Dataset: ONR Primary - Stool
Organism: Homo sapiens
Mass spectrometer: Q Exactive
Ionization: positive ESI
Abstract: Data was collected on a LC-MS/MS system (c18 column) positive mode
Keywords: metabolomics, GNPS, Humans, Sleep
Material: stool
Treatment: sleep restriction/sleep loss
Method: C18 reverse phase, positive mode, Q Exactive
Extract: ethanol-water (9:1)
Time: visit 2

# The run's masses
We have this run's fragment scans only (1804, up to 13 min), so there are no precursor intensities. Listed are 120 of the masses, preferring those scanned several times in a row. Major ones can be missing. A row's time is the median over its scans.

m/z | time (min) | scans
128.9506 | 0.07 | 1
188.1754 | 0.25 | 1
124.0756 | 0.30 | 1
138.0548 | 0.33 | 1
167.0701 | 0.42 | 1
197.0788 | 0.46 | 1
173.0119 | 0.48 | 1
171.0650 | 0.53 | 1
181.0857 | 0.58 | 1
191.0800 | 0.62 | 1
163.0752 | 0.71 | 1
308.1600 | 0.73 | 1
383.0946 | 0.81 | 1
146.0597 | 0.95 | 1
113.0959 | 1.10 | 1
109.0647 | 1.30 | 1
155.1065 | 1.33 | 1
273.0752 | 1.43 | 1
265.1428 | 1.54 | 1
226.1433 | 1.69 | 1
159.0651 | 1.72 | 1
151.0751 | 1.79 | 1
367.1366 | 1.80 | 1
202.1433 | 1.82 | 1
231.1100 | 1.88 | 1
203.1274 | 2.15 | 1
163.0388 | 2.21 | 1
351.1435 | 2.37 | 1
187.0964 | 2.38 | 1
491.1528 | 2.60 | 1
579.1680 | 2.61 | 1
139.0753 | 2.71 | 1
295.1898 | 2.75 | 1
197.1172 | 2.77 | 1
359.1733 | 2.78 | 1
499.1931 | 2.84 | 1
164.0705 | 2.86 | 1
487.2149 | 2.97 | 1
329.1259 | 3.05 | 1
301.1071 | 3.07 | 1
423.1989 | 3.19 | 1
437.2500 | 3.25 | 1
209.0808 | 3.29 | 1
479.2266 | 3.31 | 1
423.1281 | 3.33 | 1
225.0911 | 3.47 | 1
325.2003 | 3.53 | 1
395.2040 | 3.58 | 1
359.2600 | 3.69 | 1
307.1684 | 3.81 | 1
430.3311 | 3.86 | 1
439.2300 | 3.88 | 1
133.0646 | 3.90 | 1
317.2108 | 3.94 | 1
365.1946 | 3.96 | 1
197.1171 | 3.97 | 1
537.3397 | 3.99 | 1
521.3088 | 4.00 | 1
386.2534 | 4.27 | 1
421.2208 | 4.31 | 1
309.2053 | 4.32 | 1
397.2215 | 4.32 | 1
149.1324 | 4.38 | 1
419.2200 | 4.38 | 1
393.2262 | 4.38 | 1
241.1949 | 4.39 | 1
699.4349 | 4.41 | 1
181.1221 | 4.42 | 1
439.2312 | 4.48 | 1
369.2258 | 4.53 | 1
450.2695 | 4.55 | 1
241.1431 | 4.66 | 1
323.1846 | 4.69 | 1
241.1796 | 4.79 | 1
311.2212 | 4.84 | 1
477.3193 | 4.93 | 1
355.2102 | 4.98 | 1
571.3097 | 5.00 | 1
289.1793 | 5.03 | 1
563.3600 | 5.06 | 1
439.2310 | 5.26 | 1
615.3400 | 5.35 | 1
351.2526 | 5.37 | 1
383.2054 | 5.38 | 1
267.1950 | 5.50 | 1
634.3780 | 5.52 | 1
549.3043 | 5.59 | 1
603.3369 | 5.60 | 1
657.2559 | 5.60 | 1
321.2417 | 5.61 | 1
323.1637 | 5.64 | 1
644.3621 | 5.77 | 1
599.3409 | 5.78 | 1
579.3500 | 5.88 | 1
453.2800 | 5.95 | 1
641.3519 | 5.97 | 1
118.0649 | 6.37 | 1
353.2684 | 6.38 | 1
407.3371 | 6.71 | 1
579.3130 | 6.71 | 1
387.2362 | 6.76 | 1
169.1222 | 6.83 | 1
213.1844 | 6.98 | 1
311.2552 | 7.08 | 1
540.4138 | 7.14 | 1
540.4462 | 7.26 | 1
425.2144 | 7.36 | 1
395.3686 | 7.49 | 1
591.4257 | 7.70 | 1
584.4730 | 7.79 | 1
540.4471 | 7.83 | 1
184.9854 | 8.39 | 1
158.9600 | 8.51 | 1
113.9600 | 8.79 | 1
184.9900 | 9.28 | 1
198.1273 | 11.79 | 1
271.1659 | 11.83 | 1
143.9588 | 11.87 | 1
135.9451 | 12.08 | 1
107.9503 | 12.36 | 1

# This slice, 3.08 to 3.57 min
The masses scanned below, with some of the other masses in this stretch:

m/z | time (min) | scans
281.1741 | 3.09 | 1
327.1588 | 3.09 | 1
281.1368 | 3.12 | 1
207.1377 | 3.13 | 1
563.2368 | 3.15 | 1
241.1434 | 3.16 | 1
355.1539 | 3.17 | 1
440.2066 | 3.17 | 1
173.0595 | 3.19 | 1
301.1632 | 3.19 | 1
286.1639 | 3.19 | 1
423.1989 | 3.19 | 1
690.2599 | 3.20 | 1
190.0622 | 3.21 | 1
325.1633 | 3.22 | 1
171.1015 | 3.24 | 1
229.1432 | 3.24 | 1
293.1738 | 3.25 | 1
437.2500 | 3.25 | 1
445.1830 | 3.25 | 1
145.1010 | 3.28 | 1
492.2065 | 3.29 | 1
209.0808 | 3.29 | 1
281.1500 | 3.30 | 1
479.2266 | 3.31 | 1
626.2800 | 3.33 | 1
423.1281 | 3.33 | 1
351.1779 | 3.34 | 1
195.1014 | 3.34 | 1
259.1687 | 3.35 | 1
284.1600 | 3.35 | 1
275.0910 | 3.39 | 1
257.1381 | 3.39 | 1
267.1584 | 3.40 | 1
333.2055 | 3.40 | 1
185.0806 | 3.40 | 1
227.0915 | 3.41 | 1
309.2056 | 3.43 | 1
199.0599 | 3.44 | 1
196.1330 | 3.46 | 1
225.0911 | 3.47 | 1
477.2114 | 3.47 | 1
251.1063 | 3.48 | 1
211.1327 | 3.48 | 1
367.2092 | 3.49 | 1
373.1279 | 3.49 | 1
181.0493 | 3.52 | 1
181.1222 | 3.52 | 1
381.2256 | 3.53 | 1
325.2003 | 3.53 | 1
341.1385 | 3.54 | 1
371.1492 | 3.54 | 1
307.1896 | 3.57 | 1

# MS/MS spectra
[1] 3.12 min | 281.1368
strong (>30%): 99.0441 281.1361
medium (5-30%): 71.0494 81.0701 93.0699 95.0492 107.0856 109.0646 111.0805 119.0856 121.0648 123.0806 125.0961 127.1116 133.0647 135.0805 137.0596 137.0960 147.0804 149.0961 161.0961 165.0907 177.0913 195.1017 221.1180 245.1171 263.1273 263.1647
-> Tentative composition C13H22NaO5+. Estimated probability 0.81.
Annotated peaks: 281.1361: C13H22NaO5+ precursor; 221.1180: C13H17O3+; 195.1017: C11H15O3+; 177.0913: C11H13O2+; 165.0907: C10H13O2+; 161.0961: C11H13O+; 149.0961: C10H13O+; 147.0804: C10H11O+; 137.0960: C9H13O+; 137.0596: C8H9O2+; 133.0647: C9H9O+; 127.1116: C8H15O+; 121.0648: C8H9O+; 119.0856: C9H11+; 111.0805: C7H11O+; 109.0646: C7H9O+; 107.0856: C8H11+; 99.0441: C5H7O2+; 95.0492: C6H7O+; 93.0699: C7H9+; 81.0701: C6H9+; 71.0494: C4H7O+

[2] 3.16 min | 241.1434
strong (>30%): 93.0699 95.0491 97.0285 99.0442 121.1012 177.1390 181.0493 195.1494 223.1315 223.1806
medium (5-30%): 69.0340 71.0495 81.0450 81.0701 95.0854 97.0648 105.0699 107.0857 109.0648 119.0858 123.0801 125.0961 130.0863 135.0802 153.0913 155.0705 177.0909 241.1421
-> Tentative composition C13H21O4+. Estimated probability 0.59.
Annotated peaks: 241.1421: C13H21O4+ precursor; 177.0909: C11H13O2+; 155.0705: C8H11O3+ (C5H10O lost); 153.0913: C9H13O2+ (C4H8O2 lost); 119.0858: C9H11+; 109.0648: C7H9O+; 107.0857: C8H11+; 105.0699: C8H9+; 99.0442: C5H7O2+; 97.0648: C6H9O+; 97.0285: C5H5O2+; 95.0854: C7H11+; 95.0491: C6H7O+; 93.0699: C7H9+; 81.0701: C6H9+; 71.0495: C4H7O+; 69.0340: C4H5O+

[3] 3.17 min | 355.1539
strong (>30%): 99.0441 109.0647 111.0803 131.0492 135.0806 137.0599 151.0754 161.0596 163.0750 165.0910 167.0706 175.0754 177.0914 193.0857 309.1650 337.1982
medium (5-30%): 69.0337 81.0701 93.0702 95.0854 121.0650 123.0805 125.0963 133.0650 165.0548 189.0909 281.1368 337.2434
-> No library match. No confident formula. Fragments with one fitting formula: 167.0706 C9H11O3+, 165.0910 C10H13O2+, 151.0754 C9H11O2+, 137.0599 C8H9O2+, 121.0650 C8H9O+, 111.0803 C7H11O+, 109.0647 C7H9O+, 99.0441 C5H7O2+, 95.0854 C7H11+, 93.0702 C7H9+, 81.0701 C6H9+, 69.0337 C4H5O+.

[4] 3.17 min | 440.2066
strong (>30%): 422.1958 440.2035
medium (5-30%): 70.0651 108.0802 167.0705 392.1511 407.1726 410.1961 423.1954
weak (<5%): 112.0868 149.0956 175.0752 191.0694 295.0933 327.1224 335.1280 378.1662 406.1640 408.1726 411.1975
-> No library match. No confident formula. Mass differences fit H2O to 422.1958, CH2O to 410.1961. Fragments with one fitting formula: 167.0705 C9H11O3+, 70.0651 C4H8N+.

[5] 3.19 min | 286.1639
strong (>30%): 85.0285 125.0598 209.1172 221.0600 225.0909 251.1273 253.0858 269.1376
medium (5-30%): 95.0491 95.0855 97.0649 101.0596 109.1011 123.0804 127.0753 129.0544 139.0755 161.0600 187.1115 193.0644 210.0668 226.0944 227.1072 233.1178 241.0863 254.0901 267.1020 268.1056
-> Ion C14H24NO5+, likely [M+NH4]+ of C14H20O5; structure open. A better scan would help confirm this. Estimated probability 0.78.
Annotated peaks: 269.1376: C14H21O5+ (NH3 lost); 251.1273: C14H19O4+ (H2O + NH3 lost); 233.1178: C14H17O3+ (2 H2O + NH3 lost); 209.1172: C12H17O3+ (C2H7NO2 lost); 187.1115: C13H15O+; 139.0755: C8H11O2+; 129.0544: C6H9O3+; 127.0753: C7H11O2+; 125.0598: C7H9O2+; 109.1011: C8H13+; 101.0596: C5H9O2+; 97.0649: C6H9O+; 95.0855: C7H11+; 95.0491: C6H7O+; 85.0285: C4H5O2+
Candidates for C14H20O5 [M+NH4]+, with the chance of each: 0.33 CC1(C2CCC(C3(C)CCC(=O)O3)O2)CCC(=O)O1; 0.67 something else

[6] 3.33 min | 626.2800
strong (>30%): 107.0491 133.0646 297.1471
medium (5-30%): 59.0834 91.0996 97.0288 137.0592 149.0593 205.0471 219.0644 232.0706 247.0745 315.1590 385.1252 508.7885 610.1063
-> Ion C30H44NO13+, likely [M+NH4]+ of C30H40O13; structure open. Estimated probability 0.90. Likely class: Diarylheptanoids.
Annotated peaks: 315.1590: C19H23O4+; 247.0745: C17H11O2+; 219.0644: C12H11O4+; 149.0593: C9H9O2+; 137.0592: C8H9O2+; 133.0646: C9H9O+; 107.0491: C7H7O+; 97.0288: C5H5O2+
Candidates for C30H40O13 [M+NH4]+, with the chance of each: 0.05 O=C(CCc1ccc(O)cc1)CC(CCc1ccc(O)cc1)OC1OC(CO)C(O)C(O)C1OC1OCC(O)(CO)C1O; 0.04 O=C(CCc1ccc(O)cc1)CC(CCc1ccc(O)cc1)OC1OC(COC2OC(CO)C(O)C2O)C(O)C(O)C1O; 0.04 O=C(CCc1ccc(O)cc1)CC(CCc1ccc(O)cc1)OC1OC(COC2OCC(O)(CO)C2O)C(O)C(O)C1O; 0.03 O=C(CCc1ccc(O)cc1)CC(CCc1ccc(O)cc1)OC1OCC(O)C(OC2OC(CO)C(O)C(O)C2O)C1O; 0.84 something else

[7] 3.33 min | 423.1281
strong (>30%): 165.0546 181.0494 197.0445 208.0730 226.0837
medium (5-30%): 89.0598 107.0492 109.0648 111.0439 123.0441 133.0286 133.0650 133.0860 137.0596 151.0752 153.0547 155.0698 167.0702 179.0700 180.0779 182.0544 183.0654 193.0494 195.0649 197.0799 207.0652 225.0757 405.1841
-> Ion C20H23O10+, likely [M+H]+ of C20H22O10; structure open. Estimated probability 0.98.
Annotated peaks: 226.0837: C11H14O5+•; 225.0757: C11H13O5+; 208.0730: C11H12O4+•; 207.0652: C11H11O4+; 197.0799: C10H13O4+; 197.0445: C9H9O5+; 195.0649: C10H11O4+; 193.0494: C10H9O4+; 183.0654: C9H11O4+; 181.0494: C9H9O4+; 180.0779: C10H12O3+•; 179.0700: C10H11O3+; 167.0702: C9H11O3+; 165.0546: C9H9O3+; 155.0698: C8H11O3+; 153.0547: C8H9O3+; 151.0752: C9H11O2+; 137.0596: C8H9O2+; 133.0860: C6H13O3+; 133.0650: C9H9O+; 133.0286: C8H5O2+; 123.0441: C7H7O2+; 111.0439: C6H7O2+; 109.0648: C7H9O+; 107.0492: C7H7O+; 89.0598: C4H9O2+
Candidates for C20H22O10 [M+H]+, with the chance of each: 0.47 COc1cc(C(=O)C(CO)Oc2c(OC)cc(C(=O)O)cc2OC)cc(OC)c1O; 0.53 something else

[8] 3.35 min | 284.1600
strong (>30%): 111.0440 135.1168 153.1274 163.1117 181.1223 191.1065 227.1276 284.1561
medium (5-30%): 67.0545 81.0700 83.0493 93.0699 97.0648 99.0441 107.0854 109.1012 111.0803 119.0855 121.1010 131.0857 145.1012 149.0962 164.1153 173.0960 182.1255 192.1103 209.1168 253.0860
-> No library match. Formula candidates: C13H22N3O4+ 0.77. Top candidate: [M+H]+ of C13H21N3O4. Under C13H22N3O4+: fragment formulas: 227.1276 C12H19O4+, 209.1168 C12H17O3+, 191.1065 C12H15O2+, 181.1223 C11H17O2+, 173.0960 C12H13O+, 163.1117 C11H15O+, 153.1274 C10H17O+, 149.0962 C10H13O+, 145.1012 C11H13+, 135.1168 C10H15+, 131.0857 C10H11+, 119.0855 C9H11+, 111.0803 C7H11O+, 111.0440 C6H7O2+, 109.1012 C8H13+, 107.0854 C8H11+, 99.0441 C5H7O2+, 97.0648 C6H9O+, 93.0699 C7H9+, 83.0493 C5H7O+, 81.0700 C6H9+, 67.0545 C5H7+.

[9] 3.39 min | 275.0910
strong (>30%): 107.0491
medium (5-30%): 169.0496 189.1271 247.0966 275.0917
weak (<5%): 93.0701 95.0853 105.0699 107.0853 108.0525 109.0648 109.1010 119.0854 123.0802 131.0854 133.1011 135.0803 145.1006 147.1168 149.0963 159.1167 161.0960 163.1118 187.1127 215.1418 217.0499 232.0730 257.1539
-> Ion C15H15O5+, likely [M+H]+ of C15H14O5; structure open. Estimated probability 0.93.
Annotated peaks: 275.0917: C15H15O5+ precursor; 247.0966: C14H15O4+ (CO lost); 169.0496: C8H9O4+; 119.0854: C9H11+; 107.0491: C7H7O+

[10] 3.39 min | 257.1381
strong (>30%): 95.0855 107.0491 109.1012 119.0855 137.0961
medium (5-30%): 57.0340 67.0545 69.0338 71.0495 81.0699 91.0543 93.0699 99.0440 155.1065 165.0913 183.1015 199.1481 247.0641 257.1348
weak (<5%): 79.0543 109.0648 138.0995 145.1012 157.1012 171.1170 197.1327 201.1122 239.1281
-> The ion is C13H21O5+. Estimated probability 0.90.
Annotated peaks: 239.1281: C13H19O4+ (H2O lost); 201.1122: C10H17O4+ (C3H4O lost); 183.1015: C10H15O3+ (C3H6O2 lost); 165.0913: C10H13O2+ (C3H8O3 lost); 155.1065: C9H15O2+; 137.0961: C9H13O+; 119.0855: C9H11+; 109.1012: C8H13+; 107.0491: C7H7O+; 99.0440: C5H7O2+; 95.0855: C7H11+; 93.0699: C7H9+; 91.0543: C7H7+; 81.0699: C6H9+; 71.0495: C4H7O+; 69.0338: C4H5O+; 67.0545: C5H7+; 57.0340: C3H5O+

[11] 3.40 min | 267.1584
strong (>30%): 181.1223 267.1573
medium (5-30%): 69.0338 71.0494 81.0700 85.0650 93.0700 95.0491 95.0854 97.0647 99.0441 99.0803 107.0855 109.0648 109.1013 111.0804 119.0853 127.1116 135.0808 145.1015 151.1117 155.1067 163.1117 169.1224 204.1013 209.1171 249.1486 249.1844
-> The ion is C15H23O4+. Estimated probability 1.00.
Annotated peaks: 267.1573: C15H23O4+ precursor; 249.1486: C15H21O3+ (H2O lost); 209.1171: C12H17O3+ (C3H6O lost); 181.1223: C11H17O2+ (C4H6O2 lost); 169.1224: C10H17O2+ (C5H6O2 lost); 163.1117: C11H15O+; 155.1067: C9H15O2+; 151.1117: C10H15O+; 145.1015: C11H13+; 127.1116: C8H15O+; 119.0853: C9H11+; 111.0804: C7H11O+; 109.1013: C8H13+; 109.0648: C7H9O+; 107.0855: C8H11+; 99.0803: C6H11O+; 99.0441: C5H7O2+; 97.0647: C6H9O+; 95.0854: C7H11+; 95.0491: C6H7O+; 93.0700: C7H9+; 85.0650: C5H9O+; 81.0700: C6H9+; 71.0494: C4H7O+; 69.0338: C4H5O+
Candidates, with the chance of each: 0.14 CC1=COC2OC3(C)CCC4C(C)CCC1C24OO3 as [M+H]+; 0.08 Dihydroartemisinin, CC1CCC2C(C)C(O)OC3OC4(C)CCC1C32OO4 as [M+H-H2O]+; 0.05 Deoxyartemisinin, CC1CCC2C(C)C(=O)OC3OC4(C)CCC1C32O4 as [M+H]+; 0.73 something else

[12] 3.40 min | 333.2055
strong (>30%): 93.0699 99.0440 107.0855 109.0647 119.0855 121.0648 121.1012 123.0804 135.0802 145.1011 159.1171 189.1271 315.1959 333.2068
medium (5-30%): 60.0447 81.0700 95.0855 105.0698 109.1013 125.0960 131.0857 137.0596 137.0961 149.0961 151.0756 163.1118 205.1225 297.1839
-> The ion is C20H29O4+. Estimated probability 1.00.
Annotated peaks: 333.2068: C20H29O4+ precursor; 315.1959: C20H27O3+ (H2O lost); 297.1839: C20H25O2+ (2 H2O lost); 205.1225: C13H17O2+; 189.1271: C13H17O+; 163.1118: C11H15O+; 159.1171: C12H15+; 151.0756: C9H11O2+; 149.0961: C10H13O+; 145.1011: C11H13+; 137.0961: C9H13O+; 137.0596: C8H9O2+; 131.0857: C10H11+; 121.0648: C8H9O+; 119.0855: C9H11+; 109.1013: C8H13+; 109.0647: C7H9O+; 107.0855: C8H11+; 105.0698: C8H9+; 99.0440: C5H7O2+; 95.0855: C7H11+; 93.0699: C7H9+; 81.0700: C6H9+

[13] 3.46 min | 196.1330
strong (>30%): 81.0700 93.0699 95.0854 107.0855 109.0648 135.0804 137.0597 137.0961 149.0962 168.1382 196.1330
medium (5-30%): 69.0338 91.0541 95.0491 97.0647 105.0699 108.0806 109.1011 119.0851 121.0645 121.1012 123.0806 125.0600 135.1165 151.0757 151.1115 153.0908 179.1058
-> The ion is C11H18NO2+. Estimated probability 0.99.
Annotated peaks: 196.1330: C11H18NO2+ precursor; 179.1058: C11H15O2+ (NH3 lost); 168.1382: C10H18NO+ (CO lost); 153.0908: C9H13O2+ (C2H5N lost); 151.1115: C10H15O+ (CH3NO lost); 151.0757: C9H11O2+ (C2H7N lost); 149.0962: C10H13O+ (CH5NO lost); 137.0961: C9H13O+ (C2H5NO lost); 137.0597: C8H9O2+ (C3H9N lost); 135.1165: C10H15+ (CH3NO2 lost); 125.0600: C7H9O2+ (C4H9N lost); 121.0645: C8H9O+ (C3H9NO lost); 119.0851: C9H11+ (C2H7NO2 lost); 109.1011: C8H13+ (C3H5NO2 lost); 109.0648: C7H9O+ (C4H9NO lost); 107.0855: C8H11+ (C3H7NO2 lost); 105.0699: C8H9+ (C3H9NO2 lost); 97.0647: C6H9O+ (C5H9NO lost); 95.0854: C7H11+; 95.0491: C6H7O+; 93.0699: C7H9+; 91.0541: C7H7+; 81.0700: C6H9+; 69.0338: C4H5O+

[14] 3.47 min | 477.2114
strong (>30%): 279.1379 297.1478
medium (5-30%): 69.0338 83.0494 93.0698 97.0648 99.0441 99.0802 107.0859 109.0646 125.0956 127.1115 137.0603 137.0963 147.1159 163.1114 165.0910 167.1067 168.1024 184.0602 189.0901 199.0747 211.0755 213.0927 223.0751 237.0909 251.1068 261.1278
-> Ion C25H33O9+, likely [M+H]+ of C25H32O9; structure open. Estimated probability 0.95.
Annotated peaks: 297.1478: C19H21O3+; 279.1379: C19H19O2+; 261.1278: C19H17O+; 251.1068: C17H15O2+; 237.0909: C16H13O2+; 223.0751: C15H11O2+; 211.0755: C14H11O2+; 199.0747: C13H11O2+; 189.0901: C12H13O2+; 167.1067: C10H15O2+; 165.0910: C10H13O2+; 163.1114: C11H15O+; 147.1159: C11H15+; 137.0963: C9H13O+; 137.0603: C8H9O2+; 127.1115: C8H15O+; 109.0646: C7H9O+; 107.0859: C8H11+; 99.0802: C6H11O+; 99.0441: C5H7O2+; 97.0648: C6H9O+; 93.0698: C7H9+; 83.0494: C5H7O+; 69.0338: C4H5O+

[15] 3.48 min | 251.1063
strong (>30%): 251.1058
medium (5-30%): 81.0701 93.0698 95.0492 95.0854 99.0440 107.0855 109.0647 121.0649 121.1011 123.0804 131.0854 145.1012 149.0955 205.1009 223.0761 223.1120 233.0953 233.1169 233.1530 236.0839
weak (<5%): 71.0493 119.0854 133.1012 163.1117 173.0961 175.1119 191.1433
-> The ion is C17H15O2+. Estimated probability 1.00.
Annotated peaks: 251.1058: C17H15O2+ precursor; 236.0839: C16H12O2+•; 233.0953: C17H13O+ (H2O lost); 223.1120: C16H15O+ (CO lost); 223.0761: C15H11O2+ (C2H4 lost); 205.1009: C16H13+ (CH2O2 lost); 131.0854: C10H11+; 121.0649: C8H9O+; 119.0854: C9H11+; 109.0647: C7H9O+; 99.0440: C5H7O2+; 95.0492: C6H7O+; 93.0698: C7H9+; 81.0701: C6H9+; 71.0493: C4H7O+

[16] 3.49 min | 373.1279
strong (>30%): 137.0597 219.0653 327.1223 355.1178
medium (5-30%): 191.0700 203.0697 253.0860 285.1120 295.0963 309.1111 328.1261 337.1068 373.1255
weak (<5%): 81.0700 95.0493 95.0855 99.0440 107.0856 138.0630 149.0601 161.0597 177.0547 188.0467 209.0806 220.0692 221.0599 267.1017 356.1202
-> The ion is C20H21O7+. Estimated probability 1.00.
Annotated peaks: 373.1255: C20H21O7+ precursor; 355.1178: C20H19O6+ (H2O lost); 337.1068: C20H17O5+ (2 H2O lost); 327.1223: C19H19O5+ (CH2O2 lost); 295.0963: C18H15O4+ (C2H6O3 lost); 285.1120: C17H17O4+ (C3H4O3 lost); 253.0860: C16H13O3+; 219.0653: C12H11O4+; 203.0697: C12H11O3+; 191.0700: C11H11O3+; 177.0547: C10H9O3+; 137.0597: C8H9O2+; 107.0856: C8H11+; 95.0855: C7H11+

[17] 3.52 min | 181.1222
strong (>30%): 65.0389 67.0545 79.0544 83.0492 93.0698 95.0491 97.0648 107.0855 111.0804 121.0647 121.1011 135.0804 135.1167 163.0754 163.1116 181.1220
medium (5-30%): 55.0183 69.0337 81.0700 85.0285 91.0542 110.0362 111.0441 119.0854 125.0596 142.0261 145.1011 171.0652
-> The ion is C11H17O2+. Estimated probability 1.00.
Annotated peaks: 181.1220: C11H17O2+ precursor; 163.1116: C11H15O+ (H2O lost); 145.1011: C11H13+ (2 H2O lost); 135.1167: C10H15+ (CH2O2 lost); 125.0596: C7H9O2+ (C4H8 lost); 121.0647: C8H9O+ (C3H8O lost); 119.0854: C9H11+ (C2H6O2 lost); 111.0804: C7H11O+ (C4H6O lost); 111.0441: C6H7O2+ (C5H10 lost); 110.0362: C6H6O2+•; 107.0855: C8H11+ (C3H6O2 lost); 97.0648: C6H9O+ (C5H8O lost); 95.0491: C6H7O+ (C5H10O lost); 93.0698: C7H9+ (C4H8O2 lost); 91.0542: C7H7+ (C4H10O2 lost); 85.0285: C4H5O2+ (C7H12 lost); 83.0492: C5H7O+ (C6H10O lost); 81.0700: C6H9+; 79.0544: C6H7+; 69.0337: C4H5O+; 67.0545: C5H7+; 65.0389: C5H5+; 55.0183: C3H3O+

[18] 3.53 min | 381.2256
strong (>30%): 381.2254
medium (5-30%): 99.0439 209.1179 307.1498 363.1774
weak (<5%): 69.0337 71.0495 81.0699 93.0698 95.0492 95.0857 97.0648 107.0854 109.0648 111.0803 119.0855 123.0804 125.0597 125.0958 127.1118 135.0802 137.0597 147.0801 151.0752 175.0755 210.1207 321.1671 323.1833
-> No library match. No confident formula. Fragments with one fitting formula: 147.0801 C10H11O+, 137.0597 C8H9O2+, 127.1118 C8H15O+, 125.0597 C7H9O2+, 119.0855 C9H11+, 111.0803 C7H11O+, 109.0648 C7H9O+, 107.0854 C8H11+, 99.0439 C5H7O2+, 97.0648 C6H9O+, 95.0857 C7H11+, 95.0492 C6H7O+, 93.0698 C7H9+, 81.0699 C6H9+, 71.0495 C4H7O+, 69.0337 C4H5O+.

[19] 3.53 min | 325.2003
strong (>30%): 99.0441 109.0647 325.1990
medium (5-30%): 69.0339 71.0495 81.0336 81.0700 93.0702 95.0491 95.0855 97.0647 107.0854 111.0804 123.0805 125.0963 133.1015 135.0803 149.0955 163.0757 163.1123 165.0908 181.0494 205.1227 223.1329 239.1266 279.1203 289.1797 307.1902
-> The ion is C18H29O5+. Estimated probability 1.00.
Annotated peaks: 325.1990: C18H29O5+ precursor; 307.1902: C18H27O4+ (H2O lost); 289.1797: C18H25O3+ (2 H2O lost); 223.1329: C13H19O3+; 205.1227: C13H17O2+; 181.0494: C9H9O4+; 165.0908: C10H13O2+; 163.1123: C11H15O+; 163.0757: C10H11O2+; 149.0955: C10H13O+; 133.1015: C10H13+; 111.0804: C7H11O+; 109.0647: C7H9O+; 107.0854: C8H11+; 99.0441: C5H7O2+; 97.0647: C6H9O+; 95.0855: C7H11+; 95.0491: C6H7O+; 93.0702: C7H9+; 81.0700: C6H9+; 81.0336: C5H5O+; 71.0495: C4H7O+; 69.0339: C4H5O+

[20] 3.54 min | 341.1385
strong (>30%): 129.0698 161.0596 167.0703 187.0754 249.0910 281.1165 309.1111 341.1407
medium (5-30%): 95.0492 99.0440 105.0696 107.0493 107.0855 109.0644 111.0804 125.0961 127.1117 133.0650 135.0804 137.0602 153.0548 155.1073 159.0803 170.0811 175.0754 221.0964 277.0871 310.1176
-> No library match. Formula candidates: C20H21O5+ 0.50. Under C20H21O5+: assigned ions: 281.1165 C18H17O3+, 249.0910 C17H13O2+, 221.0964 C16H13O+, 187.0754 C12H11O2+, 175.0754 C11H11O2+, 167.0703 C9H11O3+, 161.0596 C10H9O2+, 159.0803 C11H11O+, 155.1073 C9H15O2+, 153.0548 C8H9O3+, 137.0602 C8H9O2+, 133.0650 C9H9O+, 129.0698 C10H9+, 127.1117 C8H15O+, 111.0804 C7H11O+, 109.0644 C7H9O+, 107.0855 C8H11+, 107.0493 C7H7O+, 105.0696 C8H9+, 99.0440 C5H7O2+, 95.0492 C6H7O+.

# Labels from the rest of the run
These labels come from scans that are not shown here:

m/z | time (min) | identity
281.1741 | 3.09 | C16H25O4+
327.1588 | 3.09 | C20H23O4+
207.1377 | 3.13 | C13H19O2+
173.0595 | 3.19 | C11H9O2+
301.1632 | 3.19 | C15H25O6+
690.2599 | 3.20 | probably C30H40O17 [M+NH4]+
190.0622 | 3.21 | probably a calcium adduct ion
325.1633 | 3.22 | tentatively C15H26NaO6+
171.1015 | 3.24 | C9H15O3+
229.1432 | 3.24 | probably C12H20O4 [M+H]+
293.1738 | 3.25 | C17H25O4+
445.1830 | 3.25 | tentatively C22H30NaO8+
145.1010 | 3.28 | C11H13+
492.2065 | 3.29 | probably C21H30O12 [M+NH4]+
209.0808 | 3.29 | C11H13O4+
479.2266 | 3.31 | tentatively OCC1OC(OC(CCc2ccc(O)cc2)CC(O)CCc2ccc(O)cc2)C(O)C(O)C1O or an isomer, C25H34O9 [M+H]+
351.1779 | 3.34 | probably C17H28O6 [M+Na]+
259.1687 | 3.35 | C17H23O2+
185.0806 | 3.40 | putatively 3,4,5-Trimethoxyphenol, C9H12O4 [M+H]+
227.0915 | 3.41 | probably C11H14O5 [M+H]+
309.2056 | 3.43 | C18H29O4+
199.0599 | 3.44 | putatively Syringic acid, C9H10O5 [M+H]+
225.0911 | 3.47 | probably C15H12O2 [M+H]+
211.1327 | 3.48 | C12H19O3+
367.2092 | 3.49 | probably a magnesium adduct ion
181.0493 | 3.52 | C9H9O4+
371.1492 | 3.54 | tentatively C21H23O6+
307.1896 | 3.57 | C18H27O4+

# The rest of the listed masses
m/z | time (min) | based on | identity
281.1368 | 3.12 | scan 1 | tentatively C13H22NaO5+
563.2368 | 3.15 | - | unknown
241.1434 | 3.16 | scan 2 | tentatively C13H21O4+
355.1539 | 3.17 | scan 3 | unknown
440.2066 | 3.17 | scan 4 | unknown
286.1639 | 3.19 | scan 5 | probably C14H20O5 [M+NH4]+
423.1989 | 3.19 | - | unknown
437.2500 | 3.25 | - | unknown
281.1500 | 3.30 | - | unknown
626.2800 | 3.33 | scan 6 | probably C30H40O13 [M+NH4]+
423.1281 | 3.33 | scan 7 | probably C20H22O10 [M+H]+
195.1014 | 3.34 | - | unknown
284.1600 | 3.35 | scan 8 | unknown
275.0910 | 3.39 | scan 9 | probably C15H14O5 [M+H]+
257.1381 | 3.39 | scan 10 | C13H21O5+
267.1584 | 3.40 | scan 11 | C15H23O4+
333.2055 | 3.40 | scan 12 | C20H29O4+
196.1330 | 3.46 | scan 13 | C11H18NO2+
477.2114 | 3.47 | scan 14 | probably C25H32O9 [M+H]+
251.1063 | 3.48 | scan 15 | C17H15O2+
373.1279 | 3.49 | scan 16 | C20H21O7+
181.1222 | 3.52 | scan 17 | C11H17O2+
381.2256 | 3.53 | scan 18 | unknown
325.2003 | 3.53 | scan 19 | C18H29O5+
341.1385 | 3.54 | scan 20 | unknown